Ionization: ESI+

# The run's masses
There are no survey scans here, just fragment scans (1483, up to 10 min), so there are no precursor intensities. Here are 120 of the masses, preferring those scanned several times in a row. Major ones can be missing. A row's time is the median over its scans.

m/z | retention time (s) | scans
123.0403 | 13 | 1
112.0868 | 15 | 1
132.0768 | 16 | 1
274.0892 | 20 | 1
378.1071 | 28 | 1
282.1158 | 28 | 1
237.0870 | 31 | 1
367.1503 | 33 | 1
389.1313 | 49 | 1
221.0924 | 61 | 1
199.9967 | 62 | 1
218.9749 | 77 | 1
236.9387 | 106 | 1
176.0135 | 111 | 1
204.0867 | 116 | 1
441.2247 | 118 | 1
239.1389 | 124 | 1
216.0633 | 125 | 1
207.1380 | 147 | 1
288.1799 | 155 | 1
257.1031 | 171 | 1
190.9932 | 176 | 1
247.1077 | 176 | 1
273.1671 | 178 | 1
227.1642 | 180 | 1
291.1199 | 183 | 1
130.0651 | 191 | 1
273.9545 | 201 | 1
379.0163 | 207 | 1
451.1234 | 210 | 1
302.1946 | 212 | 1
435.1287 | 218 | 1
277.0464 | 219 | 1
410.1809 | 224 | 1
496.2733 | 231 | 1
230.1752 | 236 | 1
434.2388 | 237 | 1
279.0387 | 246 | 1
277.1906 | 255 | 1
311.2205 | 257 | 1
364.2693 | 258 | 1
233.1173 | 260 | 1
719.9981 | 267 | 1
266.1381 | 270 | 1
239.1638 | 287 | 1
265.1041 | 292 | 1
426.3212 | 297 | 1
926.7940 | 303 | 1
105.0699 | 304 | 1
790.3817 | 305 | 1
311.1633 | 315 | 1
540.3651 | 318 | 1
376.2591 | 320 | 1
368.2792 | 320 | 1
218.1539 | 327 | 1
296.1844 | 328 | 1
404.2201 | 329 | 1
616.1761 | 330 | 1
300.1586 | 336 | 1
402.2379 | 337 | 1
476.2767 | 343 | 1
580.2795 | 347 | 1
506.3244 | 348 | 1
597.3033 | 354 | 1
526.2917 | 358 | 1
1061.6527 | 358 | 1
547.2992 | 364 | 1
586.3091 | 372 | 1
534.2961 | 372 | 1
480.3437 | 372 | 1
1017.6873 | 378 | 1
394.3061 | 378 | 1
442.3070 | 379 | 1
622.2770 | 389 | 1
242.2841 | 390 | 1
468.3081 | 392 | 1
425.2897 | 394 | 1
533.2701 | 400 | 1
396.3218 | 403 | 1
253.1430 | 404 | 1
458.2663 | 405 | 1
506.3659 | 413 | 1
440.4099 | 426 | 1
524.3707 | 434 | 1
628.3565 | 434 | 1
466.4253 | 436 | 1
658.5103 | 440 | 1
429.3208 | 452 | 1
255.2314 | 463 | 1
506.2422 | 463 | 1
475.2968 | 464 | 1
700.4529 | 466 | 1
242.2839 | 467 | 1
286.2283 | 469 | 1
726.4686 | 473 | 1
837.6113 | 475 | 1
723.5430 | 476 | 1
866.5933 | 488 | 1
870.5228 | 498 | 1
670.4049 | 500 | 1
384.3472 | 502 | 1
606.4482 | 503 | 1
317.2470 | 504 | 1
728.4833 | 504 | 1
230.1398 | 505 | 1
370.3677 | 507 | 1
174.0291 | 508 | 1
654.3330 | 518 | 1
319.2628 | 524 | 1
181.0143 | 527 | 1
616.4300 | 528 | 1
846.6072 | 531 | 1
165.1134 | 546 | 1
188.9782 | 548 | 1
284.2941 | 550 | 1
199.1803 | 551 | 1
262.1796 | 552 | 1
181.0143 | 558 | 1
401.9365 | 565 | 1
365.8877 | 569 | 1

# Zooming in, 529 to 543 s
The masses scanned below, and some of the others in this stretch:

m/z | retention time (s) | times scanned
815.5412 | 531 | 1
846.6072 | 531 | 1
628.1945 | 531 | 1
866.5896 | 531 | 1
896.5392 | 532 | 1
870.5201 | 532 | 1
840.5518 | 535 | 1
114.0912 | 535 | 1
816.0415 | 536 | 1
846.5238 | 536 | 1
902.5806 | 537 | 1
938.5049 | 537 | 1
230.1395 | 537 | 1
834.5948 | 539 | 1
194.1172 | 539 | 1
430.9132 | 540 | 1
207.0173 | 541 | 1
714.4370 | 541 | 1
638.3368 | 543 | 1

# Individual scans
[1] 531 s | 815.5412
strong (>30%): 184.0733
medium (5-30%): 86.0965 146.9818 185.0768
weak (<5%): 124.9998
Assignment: Tentative composition C45H78NNaO8P+. The selected precursor is its M+1 isotope peak.

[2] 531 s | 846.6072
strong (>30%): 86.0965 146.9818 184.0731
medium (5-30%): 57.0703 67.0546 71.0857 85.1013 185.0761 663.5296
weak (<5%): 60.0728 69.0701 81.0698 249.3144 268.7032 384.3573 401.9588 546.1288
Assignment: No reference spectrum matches. No confident formula. Low-mass fragments fit 86.0965 C5H12N+, 85.1013 C6H13+, 71.0857 C5H11+, 67.0546 C5H7+, 57.0703 C4H9+.

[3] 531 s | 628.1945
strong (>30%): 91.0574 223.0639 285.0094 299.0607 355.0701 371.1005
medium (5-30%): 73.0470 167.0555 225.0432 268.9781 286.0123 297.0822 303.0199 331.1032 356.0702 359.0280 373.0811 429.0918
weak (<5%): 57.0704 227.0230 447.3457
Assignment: Reads as siloxane background ion.

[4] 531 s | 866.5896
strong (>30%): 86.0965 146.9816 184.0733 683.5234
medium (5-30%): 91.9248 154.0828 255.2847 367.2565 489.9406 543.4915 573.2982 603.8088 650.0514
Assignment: A weak lead: PC 40:6;O2, C48H84NO10P, [M+H]+.
Peak formulas, by exact mass:
  m/z 184.0733 C5H15NO4P+
  m/z 86.0965 C5H12N+

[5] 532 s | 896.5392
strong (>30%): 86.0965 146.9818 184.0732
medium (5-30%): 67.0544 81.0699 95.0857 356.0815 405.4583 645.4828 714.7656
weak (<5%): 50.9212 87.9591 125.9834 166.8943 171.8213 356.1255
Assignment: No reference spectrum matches. No confident formula. Low-mass fragments fit 95.0857 C7H11+, 86.0965 C5H12N+, 81.0699 C6H9+, 67.0544 C5H7+.

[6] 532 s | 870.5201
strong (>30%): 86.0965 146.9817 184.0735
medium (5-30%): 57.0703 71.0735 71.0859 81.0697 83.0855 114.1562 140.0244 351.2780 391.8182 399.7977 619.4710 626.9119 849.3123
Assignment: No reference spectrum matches. No confident formula. Low-mass fragments fit 86.0965 C5H12N+, 83.0855 C6H11+, 81.0697 C6H9+, 71.0859 C5H11+, 57.0703 C4H9+.

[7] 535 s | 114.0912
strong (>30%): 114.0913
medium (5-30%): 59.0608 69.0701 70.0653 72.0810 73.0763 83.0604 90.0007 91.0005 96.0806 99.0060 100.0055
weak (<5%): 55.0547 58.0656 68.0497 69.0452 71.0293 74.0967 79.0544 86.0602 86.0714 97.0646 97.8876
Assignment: C6H12NO+; most likely C6H11NO as [M+H]+. No structure assigned.

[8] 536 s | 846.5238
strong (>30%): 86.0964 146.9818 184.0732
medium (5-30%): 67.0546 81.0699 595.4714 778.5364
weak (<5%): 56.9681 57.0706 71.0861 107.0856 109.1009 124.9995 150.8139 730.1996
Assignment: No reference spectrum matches. No confident formula. Low-mass fragments fit 86.0964 C5H12N+, 81.0699 C6H9+, 67.0546 C5H7+.

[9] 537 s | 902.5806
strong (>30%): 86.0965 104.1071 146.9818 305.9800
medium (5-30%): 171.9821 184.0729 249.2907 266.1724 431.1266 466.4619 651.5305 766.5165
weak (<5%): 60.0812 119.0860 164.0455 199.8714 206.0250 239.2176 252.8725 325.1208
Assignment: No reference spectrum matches. No confident formula. Low-mass fragments fit 104.1071 C5H14NO+, 86.0965 C5H12N+. Commonly read as 104.1071 (choline), though other structures fit.

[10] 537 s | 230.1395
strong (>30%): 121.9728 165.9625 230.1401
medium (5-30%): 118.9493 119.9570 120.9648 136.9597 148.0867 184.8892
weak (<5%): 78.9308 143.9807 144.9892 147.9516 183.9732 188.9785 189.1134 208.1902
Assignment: Ion formula C12H16N5+; adduct and structure open. This scan alone may not settle the call.

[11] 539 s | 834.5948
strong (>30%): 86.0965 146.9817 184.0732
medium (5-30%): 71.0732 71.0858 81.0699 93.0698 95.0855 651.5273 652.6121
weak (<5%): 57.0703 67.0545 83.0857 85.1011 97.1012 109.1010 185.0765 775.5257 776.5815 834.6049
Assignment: C46H86NNaO8P+; most likely C46H86NO8P as [M+Na]+. No structure assigned. Likely class: Glycerophospholipids.
Peak formulas, by exact mass:
  m/z 834.6049 C46H86NNaO8P+ (precursor)
  m/z 146.9817 C2H5NaO4P+
  m/z 95.0855 C7H11+
  m/z 93.0698 C7H9+
  m/z 86.0965 C5H12N+
  m/z 81.0699 C6H9+
  m/z 71.0858 C5H11+
  m/z 67.0545 C5H7+

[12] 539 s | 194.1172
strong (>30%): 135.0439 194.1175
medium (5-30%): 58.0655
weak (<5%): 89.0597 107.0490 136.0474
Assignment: [M]+ of C11H16NO2; best candidate, uncertain: (4-carboxyphenyl)methyl-trimethylazanium, C[N+](C)(C)Cc1ccc(C(=O)O)cc1.
Peak formulas, by exact mass:
  m/z 194.1175 C11H16NO2+ (precursor)
  m/z 135.0439 C8H7O2+ (loss of C3H9N)
  m/z 107.0490 C7H7O+ (loss of C4H9NO)
  m/z 58.0655 C3H8N+ (loss of C8H8O2)
Ranked candidates for C11H16NO2 [M]+:
  (4-carboxyphenyl)methyl-trimethylazanium, C[N+](C)(C)Cc1ccc(C(=O)O)cc1 58%
  (3-carboxyphenyl)methyl-trimethylazanium, C[N+](C)(C)Cc1cccc(C(=O)O)c1 6%
  something else 36%

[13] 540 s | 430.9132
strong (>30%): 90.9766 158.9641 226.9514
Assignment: Reads as salt cluster ion.

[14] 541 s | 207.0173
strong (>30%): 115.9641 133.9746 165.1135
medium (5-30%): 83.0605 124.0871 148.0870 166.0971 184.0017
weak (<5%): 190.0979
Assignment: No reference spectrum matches. No confident formula. Low-mass fragments fit 83.0605 C4H7N2+.

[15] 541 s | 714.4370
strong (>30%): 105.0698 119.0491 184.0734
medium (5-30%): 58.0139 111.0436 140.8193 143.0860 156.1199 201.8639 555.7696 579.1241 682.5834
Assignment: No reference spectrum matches. Candidate ion formulas, none certain: C44H60NO7+ 0.26. Low-mass fragments fit 143.0860 C11H11+, 105.0698 C8H9+.

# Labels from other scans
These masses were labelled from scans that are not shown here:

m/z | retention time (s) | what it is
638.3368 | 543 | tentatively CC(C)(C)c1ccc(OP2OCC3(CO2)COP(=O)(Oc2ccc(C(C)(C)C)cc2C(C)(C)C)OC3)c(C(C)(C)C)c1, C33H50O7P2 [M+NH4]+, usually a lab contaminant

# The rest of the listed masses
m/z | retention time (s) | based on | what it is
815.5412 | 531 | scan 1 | perhaps an isotope peak of C45H78NNaO8P+
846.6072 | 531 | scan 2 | not assigned
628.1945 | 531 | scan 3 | probably a siloxane background ion
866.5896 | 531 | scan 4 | tentatively PC 40:6;O2, C48H84NO10P [M+H]+
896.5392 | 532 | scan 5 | not assigned
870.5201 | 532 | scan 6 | not assigned
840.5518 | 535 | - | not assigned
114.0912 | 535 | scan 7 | probably C6H11NO [M+H]+
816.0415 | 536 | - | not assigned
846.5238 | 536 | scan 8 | not assigned
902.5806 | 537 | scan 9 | not assigned
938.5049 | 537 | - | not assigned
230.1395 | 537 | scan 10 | probably C12H16N5+
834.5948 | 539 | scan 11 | probably C46H86NO8P [M+Na]+
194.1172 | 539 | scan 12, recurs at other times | tentatively (4-carboxyphenyl)methyl-trimethylazanium, C11H16NO2 [M]+, usually a lab contaminant (perhaps background, or a peak's tail)
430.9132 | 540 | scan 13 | probably a salt cluster ion
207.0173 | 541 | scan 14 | not assigned
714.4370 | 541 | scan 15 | not assigned